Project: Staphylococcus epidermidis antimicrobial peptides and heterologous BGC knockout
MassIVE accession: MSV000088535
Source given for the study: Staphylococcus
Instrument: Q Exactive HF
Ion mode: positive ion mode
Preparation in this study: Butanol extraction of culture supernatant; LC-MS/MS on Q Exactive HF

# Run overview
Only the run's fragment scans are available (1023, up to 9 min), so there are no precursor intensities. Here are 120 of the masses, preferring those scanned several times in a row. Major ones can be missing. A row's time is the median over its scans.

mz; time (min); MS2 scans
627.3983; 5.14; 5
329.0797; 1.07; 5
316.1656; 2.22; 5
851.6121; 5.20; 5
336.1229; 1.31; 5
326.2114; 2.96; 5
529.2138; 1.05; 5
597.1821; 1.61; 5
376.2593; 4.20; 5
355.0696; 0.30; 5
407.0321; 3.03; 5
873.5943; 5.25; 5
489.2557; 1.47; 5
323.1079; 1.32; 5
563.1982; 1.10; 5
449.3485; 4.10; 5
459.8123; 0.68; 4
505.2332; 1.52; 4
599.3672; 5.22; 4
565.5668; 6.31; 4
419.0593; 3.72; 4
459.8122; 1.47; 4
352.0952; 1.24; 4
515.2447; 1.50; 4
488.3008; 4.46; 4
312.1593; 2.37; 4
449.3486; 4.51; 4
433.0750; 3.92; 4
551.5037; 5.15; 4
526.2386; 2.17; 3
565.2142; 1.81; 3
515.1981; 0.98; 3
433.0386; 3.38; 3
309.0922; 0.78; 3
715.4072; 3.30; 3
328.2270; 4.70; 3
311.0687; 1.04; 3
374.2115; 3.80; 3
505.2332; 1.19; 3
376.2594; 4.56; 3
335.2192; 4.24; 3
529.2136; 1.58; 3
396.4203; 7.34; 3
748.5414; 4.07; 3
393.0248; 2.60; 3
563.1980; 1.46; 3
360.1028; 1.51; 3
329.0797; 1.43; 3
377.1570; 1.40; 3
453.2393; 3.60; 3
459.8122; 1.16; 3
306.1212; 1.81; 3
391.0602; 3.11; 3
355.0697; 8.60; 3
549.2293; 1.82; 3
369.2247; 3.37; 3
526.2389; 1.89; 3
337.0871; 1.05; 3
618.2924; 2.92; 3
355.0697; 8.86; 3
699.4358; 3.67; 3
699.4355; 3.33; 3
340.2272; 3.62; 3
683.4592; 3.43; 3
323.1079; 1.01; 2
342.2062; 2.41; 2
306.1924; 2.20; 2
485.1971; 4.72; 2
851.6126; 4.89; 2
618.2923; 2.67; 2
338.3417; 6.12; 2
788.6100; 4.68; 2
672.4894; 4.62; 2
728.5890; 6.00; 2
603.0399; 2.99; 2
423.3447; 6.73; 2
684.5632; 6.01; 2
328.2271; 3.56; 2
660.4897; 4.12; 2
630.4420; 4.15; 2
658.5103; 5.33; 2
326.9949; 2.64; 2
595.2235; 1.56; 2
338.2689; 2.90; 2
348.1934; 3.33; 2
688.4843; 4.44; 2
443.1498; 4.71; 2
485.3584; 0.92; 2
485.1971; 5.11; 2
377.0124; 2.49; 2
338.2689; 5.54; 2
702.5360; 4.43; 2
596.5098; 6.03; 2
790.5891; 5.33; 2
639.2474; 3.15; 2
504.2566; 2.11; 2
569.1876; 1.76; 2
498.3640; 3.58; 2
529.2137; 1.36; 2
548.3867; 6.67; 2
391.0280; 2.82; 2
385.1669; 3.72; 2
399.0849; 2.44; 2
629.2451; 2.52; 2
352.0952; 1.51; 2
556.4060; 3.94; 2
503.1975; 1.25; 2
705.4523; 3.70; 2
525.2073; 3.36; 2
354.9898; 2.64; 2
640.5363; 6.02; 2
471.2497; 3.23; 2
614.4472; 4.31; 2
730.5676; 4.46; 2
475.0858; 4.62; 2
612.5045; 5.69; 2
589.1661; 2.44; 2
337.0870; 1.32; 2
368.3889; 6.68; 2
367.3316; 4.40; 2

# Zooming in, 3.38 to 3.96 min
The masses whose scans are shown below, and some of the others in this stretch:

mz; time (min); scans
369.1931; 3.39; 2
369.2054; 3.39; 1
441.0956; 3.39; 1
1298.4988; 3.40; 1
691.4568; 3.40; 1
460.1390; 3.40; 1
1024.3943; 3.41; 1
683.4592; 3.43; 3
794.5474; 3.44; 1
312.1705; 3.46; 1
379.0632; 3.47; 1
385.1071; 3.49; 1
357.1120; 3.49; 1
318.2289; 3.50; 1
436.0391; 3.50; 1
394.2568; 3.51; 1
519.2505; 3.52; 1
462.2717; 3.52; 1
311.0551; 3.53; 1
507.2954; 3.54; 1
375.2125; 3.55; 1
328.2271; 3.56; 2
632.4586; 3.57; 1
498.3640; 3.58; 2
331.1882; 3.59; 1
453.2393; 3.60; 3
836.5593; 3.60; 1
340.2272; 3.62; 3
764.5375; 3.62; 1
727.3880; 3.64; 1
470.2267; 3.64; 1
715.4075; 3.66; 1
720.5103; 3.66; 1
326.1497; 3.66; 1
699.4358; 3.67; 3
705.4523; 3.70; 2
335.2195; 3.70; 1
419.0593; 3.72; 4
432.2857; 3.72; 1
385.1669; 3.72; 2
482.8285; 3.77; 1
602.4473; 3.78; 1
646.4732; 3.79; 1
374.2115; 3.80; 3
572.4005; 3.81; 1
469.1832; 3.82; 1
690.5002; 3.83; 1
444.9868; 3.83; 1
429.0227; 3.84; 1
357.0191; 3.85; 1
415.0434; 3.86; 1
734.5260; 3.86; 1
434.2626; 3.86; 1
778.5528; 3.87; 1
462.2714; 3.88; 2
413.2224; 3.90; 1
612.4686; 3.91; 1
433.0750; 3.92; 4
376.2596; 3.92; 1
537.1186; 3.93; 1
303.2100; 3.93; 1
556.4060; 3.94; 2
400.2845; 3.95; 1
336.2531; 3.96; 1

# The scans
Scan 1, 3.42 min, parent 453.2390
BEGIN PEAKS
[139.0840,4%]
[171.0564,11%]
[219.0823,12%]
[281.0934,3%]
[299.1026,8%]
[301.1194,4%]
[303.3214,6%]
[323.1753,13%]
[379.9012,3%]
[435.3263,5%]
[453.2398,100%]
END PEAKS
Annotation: Tentative composition C21H38N2NaO5S+. A better scan would help confirm this.

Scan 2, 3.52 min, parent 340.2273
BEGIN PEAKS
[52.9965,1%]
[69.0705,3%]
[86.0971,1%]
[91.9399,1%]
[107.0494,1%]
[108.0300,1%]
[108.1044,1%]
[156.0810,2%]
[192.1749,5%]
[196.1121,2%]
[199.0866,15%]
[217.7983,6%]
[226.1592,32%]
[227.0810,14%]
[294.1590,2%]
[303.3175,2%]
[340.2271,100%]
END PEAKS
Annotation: Tentative composition C22H30NO2+.
Peaks:
340.2271 = precursor
226.1592 = C16H20N+
196.1121 = C14H14N+
192.1749 = C13H22N+
156.0810 = C11H10N+
107.0494 = C7H7O+
86.0971 = C5H12N+
69.0705 = C5H9+
Candidates for C22H29NO2 [M+H]+, with the chance of each:
CC(C)(C)c1ccc(CCCNC(Cc2ccccc2)C(=O)O)cc1 (0.18)
something else (0.82)

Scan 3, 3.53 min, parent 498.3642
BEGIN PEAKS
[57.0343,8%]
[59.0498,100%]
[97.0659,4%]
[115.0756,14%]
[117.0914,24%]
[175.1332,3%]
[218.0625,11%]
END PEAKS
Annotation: Ion C24H52NO9+, likely [M+NH4]+ of C24H48O9; structure open.
Peaks:
117.0914 = C6H13O2+
115.0756 = C6H11O2+
59.0498 = C3H7O+
57.0343 = C3H5O+

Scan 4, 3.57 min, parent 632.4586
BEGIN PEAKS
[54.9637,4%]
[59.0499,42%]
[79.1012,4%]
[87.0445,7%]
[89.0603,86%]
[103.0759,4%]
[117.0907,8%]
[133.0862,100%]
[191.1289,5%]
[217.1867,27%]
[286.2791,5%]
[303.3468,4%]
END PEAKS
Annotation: Ion C30H66NO12+, likely [M+NH4]+ of C30H62O12; structure open.
Peaks:
191.1289 = C9H19O4+
133.0862 = C6H13O3+
117.0907 = C6H13O2+
103.0759 = C5H11O2+
89.0603 = C4H9O2+
87.0445 = C4H7O2+
59.0499 = C3H7O+
Candidates for C30H62O12 [M+NH4]+, with the chance of each:
CC(CO)OCC(C)OCC(C)OCC(C)OCC(C)OCC(C)OCC(C)OCC(C)OCCOCCOCCO (in silico) (0.10)
something else (0.90)

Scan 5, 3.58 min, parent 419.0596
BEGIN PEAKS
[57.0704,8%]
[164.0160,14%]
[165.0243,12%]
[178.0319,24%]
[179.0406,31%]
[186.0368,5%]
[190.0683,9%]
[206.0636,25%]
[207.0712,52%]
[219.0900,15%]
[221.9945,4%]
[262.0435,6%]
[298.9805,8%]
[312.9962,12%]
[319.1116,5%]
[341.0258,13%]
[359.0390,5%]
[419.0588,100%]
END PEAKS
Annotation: Neutral losses: C2H4O2 to 359.0390. Small ions: 57.0704 C4H9+.

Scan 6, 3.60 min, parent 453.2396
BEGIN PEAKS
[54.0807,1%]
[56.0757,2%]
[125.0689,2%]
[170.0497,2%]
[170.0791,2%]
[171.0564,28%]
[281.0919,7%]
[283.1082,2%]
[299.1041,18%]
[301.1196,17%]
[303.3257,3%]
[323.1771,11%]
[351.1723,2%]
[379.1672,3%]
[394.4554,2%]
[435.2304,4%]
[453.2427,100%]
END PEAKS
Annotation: Tentative composition C21H38N2NaO5S+. A better scan would help confirm this.
Peaks:
453.2427 = precursor
435.2304 = C21H36N2NaO4S+ (H2O lost)
379.1672 = C17H28N2NaO4S+ (C4H10O lost)
351.1723 = C16H28N2NaO3S+
323.1771 = C15H28N2NaO2S+
301.1196 = C11H22N2NaO4S+
299.1041 = C11H20N2NaO4S+
170.0791 = C6H13NNaO3+
125.0689 = C4H10N2NaO+

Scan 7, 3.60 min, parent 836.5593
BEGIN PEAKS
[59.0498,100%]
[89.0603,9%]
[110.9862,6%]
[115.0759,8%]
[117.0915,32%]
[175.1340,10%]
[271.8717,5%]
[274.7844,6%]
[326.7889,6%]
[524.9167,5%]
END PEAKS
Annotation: Small ions: 117.0915 C6H13O2+, 115.0759 C6H11O2+, 89.0603 C4H9O2+, 59.0498 C3H7O+.

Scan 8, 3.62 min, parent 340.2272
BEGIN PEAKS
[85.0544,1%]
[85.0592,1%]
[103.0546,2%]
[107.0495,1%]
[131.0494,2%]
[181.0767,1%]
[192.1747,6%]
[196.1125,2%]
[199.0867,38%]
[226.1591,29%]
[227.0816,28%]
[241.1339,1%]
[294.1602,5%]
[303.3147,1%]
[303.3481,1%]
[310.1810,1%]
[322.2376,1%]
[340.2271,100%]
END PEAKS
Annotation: Tentative composition C22H30NO2+.

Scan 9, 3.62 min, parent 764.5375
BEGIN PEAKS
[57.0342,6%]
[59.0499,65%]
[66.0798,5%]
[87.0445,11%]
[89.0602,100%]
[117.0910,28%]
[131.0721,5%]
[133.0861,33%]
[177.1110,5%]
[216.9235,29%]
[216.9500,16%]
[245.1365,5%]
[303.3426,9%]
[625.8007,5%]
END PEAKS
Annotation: Tentative composition C36H78NO15+.
Peaks:
133.0861 = C6H13O3+
117.0910 = C6H13O2+
89.0602 = C4H9O2+
87.0445 = C4H7O2+
59.0499 = C3H7O+
57.0342 = C3H5O+

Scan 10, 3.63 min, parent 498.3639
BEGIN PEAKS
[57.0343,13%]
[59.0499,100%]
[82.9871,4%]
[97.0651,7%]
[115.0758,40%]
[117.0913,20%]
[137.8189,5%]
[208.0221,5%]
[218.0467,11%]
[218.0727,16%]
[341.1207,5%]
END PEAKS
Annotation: Ion C24H52NO9+, likely [M+NH4]+ of C24H48O9; structure open. Likely class: Organooxygen compounds.
Peaks:
117.0913 = C6H13O2+
115.0758 = C6H11O2+
97.0651 = C6H9O+
59.0499 = C3H7O+
57.0343 = C3H5O+

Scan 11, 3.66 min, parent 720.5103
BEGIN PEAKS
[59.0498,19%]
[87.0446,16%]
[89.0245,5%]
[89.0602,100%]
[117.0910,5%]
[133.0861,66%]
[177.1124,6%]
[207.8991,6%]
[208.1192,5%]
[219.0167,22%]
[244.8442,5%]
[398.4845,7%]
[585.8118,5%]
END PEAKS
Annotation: Small ions: 133.0861 C6H13O3+, 117.0910 C6H13O2+, 89.0602 C4H9O2+, 87.0446 C4H7O2+.

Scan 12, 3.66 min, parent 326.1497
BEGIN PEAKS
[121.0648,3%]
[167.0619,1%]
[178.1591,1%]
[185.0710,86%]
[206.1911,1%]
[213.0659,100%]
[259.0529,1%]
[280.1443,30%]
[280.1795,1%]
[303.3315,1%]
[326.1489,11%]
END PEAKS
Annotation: Ion C18H20N3O3+, likely [M+H]+ of C18H19N3O3; structure open.
Peaks:
326.1489 = precursor
280.1443 = C17H18N3O+ (CH2O2 lost)
213.0659 = C12H9N2O2+
185.0710 = C11H9N2O+
Candidates for C18H19N3O3 [M+H]+, with the chance of each:
CC(C)CC(NC(=O)c1cc2c(cn1)[nH]c1ccccc12)C(=O)O (0.22)
CCC(C)C(NC(=O)c1cc2c(cn1)[nH]c1ccccc12)C(=O)O (0.18)
something else (0.60)

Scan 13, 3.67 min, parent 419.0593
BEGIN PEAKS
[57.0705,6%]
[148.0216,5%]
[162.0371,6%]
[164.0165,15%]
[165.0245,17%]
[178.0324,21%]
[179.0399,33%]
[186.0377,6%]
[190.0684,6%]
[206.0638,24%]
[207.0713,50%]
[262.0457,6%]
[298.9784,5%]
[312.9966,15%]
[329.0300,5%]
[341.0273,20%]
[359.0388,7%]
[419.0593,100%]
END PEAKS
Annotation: Neutral losses: C2H4O2 to 359.0388. Small ions: 57.0705 C4H9+.

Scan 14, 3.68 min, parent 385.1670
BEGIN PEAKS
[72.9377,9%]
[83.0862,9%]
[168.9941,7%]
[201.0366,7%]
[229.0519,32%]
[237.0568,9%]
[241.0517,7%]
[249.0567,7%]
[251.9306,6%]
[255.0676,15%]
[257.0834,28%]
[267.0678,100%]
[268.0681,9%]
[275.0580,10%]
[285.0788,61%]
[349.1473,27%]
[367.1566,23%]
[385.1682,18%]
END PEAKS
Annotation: Likely iron adduct ion: FeC18H33O5+. A better scan would help confirm this.

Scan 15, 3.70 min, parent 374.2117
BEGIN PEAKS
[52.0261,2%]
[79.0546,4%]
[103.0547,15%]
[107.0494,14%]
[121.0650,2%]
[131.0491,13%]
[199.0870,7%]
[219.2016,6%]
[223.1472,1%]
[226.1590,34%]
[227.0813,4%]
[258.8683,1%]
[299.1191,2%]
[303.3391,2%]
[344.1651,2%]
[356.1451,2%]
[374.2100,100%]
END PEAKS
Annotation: Candidate ion formulas, none certain: C25H28NO2+, score 0.77. Under C25H28NO2+: assigned ions: 344.1651 C23H22NO2+, 226.1590 C16H20N+, 131.0491 C9H7O+, 121.0650 C8H9O+, 107.0494 C7H7O+, 103.0547 C8H7+, 79.0546 C6H7+.

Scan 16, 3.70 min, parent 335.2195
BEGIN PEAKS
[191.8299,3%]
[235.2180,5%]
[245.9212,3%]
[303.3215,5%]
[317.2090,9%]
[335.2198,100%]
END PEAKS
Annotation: Tentative composition C18H32NaO4+.

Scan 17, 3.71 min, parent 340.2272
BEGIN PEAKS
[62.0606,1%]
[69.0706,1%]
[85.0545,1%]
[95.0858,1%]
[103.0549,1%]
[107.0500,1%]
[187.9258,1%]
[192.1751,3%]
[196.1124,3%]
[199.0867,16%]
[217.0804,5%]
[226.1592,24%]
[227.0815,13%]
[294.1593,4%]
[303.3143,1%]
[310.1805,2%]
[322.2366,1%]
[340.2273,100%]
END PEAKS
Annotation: Tentative composition C22H30NO2+.

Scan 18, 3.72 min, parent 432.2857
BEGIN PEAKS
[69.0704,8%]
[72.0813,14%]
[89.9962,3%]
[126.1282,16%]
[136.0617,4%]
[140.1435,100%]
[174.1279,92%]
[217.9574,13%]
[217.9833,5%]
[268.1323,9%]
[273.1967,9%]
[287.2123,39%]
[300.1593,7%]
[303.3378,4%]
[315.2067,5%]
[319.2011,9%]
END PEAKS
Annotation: Tentative composition C24H38N3O4+.
Peaks:
315.2067 = C19H27N2O2+
300.1593 = C18H22NO3+
287.2123 = C18H27N2O+
273.1967 = C17H25N2O+
174.1279 = C12H16N+
140.1435 = C9H18N+
126.1282 = C8H16N+
72.0813 = C4H10N+
69.0704 = C5H9+

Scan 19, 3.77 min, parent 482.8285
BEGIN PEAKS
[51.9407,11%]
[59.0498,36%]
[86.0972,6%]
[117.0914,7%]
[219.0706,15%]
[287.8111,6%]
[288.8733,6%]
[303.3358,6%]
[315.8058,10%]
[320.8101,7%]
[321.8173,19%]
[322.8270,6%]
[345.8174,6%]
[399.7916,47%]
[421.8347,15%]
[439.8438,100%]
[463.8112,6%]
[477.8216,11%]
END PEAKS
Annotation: Likely inorganic or metal-containing ion.

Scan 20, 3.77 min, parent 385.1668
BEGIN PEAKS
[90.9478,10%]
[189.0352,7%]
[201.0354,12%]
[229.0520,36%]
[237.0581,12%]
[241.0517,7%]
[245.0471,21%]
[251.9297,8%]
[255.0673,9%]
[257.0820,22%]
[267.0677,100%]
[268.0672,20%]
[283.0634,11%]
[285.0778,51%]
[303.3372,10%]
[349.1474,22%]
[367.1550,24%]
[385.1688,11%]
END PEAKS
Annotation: Likely iron adduct ion: FeC18H33O5+.

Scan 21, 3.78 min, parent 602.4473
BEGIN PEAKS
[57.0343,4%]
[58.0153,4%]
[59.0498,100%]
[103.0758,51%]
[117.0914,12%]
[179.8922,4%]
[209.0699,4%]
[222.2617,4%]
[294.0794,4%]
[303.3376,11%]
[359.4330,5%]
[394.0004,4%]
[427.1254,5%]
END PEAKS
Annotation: Ion C29H64NO11+, likely [M+NH4]+ of C29H60O11; structure open.
Peaks:
117.0914 = C6H13O2+
103.0758 = C5H11O2+
59.0498 = C3H7O+
57.0343 = C3H5O+
Candidates for C29H60O11 [M+NH4]+, with the chance of each:
CC(O)COC(C)COC(C)COC(C)COC(C)COC(C)COC(C)COC(C)COC(C)COCCO (in silico) (0.13)
CC(CO)OCC(C)OCC(C)OCC(C)OCC(C)OCC(C)OCC(C)OCC(C)OCC(C)OCCO (in silico) (0.09)
CCOCC(O)COC(C)COC(C)COC(C)COC(C)COC(C)COC(C)COC(C)COC(C)CO (0.04)
something else (0.74)

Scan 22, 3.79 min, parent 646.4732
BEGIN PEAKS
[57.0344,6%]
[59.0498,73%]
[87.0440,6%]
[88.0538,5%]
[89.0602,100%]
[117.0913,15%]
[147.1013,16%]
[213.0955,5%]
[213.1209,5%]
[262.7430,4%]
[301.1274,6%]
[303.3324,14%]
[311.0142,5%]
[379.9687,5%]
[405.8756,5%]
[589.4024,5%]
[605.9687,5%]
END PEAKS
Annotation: Ion C31H68NO12+, likely [M+NH4]+ of C31H64O12; structure open.
Peaks:
147.1013 = C7H15O3+
117.0913 = C6H13O2+
89.0602 = C4H9O2+
87.0440 = C4H7O2+
59.0498 = C3H7O+
57.0344 = C3H5O+

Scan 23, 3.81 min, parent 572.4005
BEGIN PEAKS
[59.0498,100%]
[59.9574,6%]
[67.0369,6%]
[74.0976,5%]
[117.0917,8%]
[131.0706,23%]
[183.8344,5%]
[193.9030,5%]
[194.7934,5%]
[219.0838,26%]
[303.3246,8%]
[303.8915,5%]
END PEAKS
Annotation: Ion C27H58NO11+, likely [M+NH4]+ of C27H54O11; structure open. A better scan would help confirm this.
Peaks:
131.0706 = C6H11O3+
117.0917 = C6H13O2+
59.0498 = C3H7O+
Candidates for C27H54O11 [M+NH4]+, with the chance of each:
CC(O)COC(C)COC(C)COC(C)COC(C)COC(C)COC(C)COC(C)COC(C)C(=O)O (in silico) (0.09)
CC(O)COC(C)COC(C)COC(C)C(=O)OC(C)COC(C)COC(C)COC(C)COC(C)CO (0.07)
CC(O)COC(C)COC(C)COC(C)COC(C)COC(C)COC(C)COC(C)COCCC(=O)O (0.07)
something else (0.77)

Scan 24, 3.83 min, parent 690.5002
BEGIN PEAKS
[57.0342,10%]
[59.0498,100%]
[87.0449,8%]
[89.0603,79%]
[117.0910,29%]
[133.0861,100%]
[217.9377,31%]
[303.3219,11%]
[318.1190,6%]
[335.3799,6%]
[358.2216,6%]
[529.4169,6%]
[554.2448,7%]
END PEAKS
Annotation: Tentative composition C33H72NO13+.
Peaks:
318.1190 = C13H20NO8+
133.0861 = C6H13O3+
117.0910 = C6H13O2+
89.0603 = C4H9O2+
87.0449 = C4H7O2+
59.0498 = C3H7O+
57.0342 = C3H5O+

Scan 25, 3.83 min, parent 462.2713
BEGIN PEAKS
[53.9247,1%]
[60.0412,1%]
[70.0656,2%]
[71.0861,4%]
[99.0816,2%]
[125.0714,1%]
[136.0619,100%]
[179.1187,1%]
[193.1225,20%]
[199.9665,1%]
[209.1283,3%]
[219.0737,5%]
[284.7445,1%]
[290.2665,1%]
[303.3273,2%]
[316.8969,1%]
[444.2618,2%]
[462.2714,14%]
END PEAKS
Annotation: Small ions: 136.0619 C5H6N5+. Candidate ion formulas, none certain: C23H36N5O5+, score 0.24.

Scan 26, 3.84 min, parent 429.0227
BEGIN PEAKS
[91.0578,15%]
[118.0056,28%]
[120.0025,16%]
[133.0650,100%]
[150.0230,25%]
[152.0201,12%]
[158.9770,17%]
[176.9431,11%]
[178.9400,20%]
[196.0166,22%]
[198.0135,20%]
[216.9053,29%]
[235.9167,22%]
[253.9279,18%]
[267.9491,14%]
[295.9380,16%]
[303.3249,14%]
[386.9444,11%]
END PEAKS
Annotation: No confident match or formula.

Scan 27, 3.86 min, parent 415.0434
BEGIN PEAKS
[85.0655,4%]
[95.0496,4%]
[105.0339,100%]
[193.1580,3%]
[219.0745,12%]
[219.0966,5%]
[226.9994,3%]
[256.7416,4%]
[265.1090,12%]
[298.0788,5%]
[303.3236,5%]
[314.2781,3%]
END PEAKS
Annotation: Candidate ion formulas, none certain: C15H20BrN4O3S+, score 0.11.

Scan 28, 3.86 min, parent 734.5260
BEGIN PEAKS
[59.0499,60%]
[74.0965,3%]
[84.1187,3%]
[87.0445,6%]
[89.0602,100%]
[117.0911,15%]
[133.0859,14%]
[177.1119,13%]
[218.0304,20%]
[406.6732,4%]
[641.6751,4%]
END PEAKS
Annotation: Tentative composition C35H76NO14+.
Peaks:
218.0304 = C7H8NO7+
177.1119 = C8H17O4+
133.0859 = C6H13O3+
117.0911 = C6H13O2+
89.0602 = C4H9O2+
87.0445 = C4H7O2+
59.0499 = C3H7O+

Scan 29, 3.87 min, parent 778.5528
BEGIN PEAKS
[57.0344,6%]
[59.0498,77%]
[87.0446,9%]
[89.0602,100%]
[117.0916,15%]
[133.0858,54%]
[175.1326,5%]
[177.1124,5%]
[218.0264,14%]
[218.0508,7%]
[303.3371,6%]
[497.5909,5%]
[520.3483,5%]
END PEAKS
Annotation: Small ions: 117.0916 C6H13O2+, 89.0602 C4H9O2+, 87.0446 C4H7O2+.

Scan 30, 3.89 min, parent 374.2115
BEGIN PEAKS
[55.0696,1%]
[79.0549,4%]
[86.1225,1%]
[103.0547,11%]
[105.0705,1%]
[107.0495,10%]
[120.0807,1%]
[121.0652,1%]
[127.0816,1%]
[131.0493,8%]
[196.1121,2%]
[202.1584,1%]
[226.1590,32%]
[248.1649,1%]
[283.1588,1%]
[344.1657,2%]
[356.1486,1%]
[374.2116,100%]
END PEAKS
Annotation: The ion is C25H28NO2+.
Peaks:
374.2116 = precursor
344.1657 = C23H22NO2+ (C2H6 lost)
226.1590 = C16H20N+
196.1121 = C14H14N+
131.0493 = C9H7O+
120.0807 = C8H10N+
107.0495 = C7H7O+
103.0547 = C8H7+
79.0549 = C6H7+

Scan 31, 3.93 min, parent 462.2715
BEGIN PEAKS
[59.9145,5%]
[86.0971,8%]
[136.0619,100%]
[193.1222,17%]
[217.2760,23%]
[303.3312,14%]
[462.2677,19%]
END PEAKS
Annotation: Small ions: 136.0619 C5H6N5+, 86.0971 C5H12N+.

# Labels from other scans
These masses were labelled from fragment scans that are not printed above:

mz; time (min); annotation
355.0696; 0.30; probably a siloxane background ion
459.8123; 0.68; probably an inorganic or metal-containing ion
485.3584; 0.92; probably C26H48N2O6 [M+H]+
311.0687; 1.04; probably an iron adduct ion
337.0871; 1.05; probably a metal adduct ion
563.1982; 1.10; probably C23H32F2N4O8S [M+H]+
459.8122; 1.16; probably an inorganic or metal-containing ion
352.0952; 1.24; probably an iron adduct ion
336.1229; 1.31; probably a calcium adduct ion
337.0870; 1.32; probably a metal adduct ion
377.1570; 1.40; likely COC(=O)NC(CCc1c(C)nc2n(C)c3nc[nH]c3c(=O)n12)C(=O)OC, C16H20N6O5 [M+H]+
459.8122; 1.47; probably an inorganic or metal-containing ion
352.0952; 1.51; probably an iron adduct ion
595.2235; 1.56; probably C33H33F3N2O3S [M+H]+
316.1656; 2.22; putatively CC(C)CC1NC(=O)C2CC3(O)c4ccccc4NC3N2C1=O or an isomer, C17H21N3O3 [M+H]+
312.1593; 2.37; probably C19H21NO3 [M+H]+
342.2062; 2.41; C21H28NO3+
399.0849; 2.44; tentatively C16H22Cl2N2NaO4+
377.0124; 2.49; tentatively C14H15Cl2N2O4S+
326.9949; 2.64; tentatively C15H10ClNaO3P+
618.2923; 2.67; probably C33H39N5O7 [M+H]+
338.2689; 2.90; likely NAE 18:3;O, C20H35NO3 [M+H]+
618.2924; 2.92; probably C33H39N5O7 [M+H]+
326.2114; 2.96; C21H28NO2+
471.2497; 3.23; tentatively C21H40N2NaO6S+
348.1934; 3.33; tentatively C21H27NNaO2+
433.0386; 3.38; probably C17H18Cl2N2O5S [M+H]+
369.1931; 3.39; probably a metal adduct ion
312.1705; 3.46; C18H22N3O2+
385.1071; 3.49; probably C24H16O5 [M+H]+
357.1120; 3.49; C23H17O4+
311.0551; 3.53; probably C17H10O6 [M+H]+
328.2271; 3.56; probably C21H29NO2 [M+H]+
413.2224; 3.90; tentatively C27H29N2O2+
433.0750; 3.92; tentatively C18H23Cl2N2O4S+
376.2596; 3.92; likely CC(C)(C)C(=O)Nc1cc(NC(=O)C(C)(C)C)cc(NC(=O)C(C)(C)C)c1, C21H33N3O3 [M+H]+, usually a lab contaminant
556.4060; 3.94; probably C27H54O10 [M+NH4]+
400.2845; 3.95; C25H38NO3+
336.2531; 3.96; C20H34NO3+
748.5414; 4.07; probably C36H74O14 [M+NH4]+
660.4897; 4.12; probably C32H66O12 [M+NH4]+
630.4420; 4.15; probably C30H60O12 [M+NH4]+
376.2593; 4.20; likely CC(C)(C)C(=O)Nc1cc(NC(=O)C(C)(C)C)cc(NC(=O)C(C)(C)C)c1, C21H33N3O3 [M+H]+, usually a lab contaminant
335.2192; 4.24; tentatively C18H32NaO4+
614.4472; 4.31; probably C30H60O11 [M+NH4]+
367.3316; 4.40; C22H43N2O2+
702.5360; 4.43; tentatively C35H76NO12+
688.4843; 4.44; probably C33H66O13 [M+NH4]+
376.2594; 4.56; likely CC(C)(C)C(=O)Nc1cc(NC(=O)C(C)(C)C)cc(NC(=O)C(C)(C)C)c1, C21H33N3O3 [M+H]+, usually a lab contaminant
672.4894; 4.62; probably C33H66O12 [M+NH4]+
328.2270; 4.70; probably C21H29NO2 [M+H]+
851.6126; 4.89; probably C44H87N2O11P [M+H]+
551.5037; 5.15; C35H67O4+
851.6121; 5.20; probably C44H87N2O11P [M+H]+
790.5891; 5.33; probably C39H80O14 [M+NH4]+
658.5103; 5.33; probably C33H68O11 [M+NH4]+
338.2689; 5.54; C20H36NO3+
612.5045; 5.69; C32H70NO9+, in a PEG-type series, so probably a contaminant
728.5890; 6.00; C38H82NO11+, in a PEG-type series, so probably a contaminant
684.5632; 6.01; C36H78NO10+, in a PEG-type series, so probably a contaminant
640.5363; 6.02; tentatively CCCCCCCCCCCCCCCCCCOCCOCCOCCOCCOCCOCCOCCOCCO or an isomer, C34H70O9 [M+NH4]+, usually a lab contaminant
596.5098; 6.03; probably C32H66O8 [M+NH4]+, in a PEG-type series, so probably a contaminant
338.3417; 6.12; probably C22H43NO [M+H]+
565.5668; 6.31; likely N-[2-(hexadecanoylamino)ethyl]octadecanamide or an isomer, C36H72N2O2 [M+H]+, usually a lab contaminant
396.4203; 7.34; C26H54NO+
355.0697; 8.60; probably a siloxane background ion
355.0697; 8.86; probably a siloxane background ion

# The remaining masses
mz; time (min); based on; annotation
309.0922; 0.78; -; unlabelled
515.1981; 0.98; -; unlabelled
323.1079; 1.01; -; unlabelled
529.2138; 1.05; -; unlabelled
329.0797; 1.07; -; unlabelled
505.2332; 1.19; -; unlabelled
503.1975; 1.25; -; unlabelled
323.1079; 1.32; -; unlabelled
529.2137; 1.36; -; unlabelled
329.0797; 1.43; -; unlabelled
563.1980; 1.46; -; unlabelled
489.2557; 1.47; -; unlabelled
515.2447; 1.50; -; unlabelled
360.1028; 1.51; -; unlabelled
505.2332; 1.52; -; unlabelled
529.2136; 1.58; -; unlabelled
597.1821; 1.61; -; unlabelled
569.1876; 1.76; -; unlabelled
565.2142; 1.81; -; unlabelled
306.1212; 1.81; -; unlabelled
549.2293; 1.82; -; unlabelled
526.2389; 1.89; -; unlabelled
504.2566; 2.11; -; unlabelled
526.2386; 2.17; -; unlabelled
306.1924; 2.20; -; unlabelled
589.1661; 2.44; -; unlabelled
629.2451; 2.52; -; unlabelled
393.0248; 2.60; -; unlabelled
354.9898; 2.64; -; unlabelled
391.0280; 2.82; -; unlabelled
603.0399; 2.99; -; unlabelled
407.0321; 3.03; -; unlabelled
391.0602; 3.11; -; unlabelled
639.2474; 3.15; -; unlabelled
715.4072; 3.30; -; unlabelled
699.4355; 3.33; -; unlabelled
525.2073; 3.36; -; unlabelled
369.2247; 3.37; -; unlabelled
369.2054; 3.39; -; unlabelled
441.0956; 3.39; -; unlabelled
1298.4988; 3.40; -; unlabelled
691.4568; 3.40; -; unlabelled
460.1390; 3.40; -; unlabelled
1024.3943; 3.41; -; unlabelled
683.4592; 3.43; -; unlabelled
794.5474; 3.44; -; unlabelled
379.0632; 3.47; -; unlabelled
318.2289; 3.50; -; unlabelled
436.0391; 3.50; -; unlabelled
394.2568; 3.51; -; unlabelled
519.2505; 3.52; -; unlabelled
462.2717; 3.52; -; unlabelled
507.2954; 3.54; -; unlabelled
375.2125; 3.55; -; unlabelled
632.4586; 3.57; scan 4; probably C30H62O12 [M+NH4]+
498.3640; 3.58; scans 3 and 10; probably C24H48O9 [M+NH4]+
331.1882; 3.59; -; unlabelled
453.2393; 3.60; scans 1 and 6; tentatively C21H38N2NaO5S+
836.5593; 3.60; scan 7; unlabelled
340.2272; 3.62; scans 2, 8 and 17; tentatively C22H30NO2+
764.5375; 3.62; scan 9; tentatively C36H78NO15+
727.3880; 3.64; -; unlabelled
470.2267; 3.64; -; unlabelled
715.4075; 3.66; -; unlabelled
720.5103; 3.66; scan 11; unlabelled
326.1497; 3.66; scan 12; probably C18H19N3O3 [M+H]+
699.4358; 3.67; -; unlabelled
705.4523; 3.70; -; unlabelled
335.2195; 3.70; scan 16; tentatively C18H32NaO4+
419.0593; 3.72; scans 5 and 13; unlabelled
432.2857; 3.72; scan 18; tentatively C24H38N3O4+
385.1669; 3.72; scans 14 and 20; probably an iron adduct ion
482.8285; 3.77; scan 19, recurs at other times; probably an inorganic or metal-containing ion (perhaps background, or a peak's tail)
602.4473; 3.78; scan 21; probably C29H60O11 [M+NH4]+
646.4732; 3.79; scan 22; probably C31H64O12 [M+NH4]+
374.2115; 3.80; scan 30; C25H28NO2+
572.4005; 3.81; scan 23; probably C27H54O11 [M+NH4]+
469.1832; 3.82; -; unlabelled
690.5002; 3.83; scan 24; tentatively C33H72NO13+
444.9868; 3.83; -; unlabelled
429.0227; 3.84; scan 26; unlabelled
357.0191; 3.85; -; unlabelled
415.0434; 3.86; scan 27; unlabelled
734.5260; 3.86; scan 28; tentatively C35H76NO14+
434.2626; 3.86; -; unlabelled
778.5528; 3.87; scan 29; unlabelled
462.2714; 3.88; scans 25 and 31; unlabelled
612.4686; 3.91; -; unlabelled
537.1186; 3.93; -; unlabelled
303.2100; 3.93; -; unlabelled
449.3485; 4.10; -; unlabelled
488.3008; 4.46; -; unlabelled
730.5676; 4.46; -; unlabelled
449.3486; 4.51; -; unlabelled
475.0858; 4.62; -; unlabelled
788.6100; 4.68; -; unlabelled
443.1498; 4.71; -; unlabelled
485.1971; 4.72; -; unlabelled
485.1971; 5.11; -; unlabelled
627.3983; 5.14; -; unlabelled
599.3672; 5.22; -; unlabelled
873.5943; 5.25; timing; probably [M+Na]+ of the molecule that gives 851.6121 (C44H87N2O11P)
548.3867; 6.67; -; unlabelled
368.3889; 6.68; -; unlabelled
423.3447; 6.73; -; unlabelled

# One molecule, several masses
- At 5.20 min, 2 masses probably come from one molecule, C44H87N2O11P: 851.6121 [M+H]+ and 873.5943 [M+Na]+.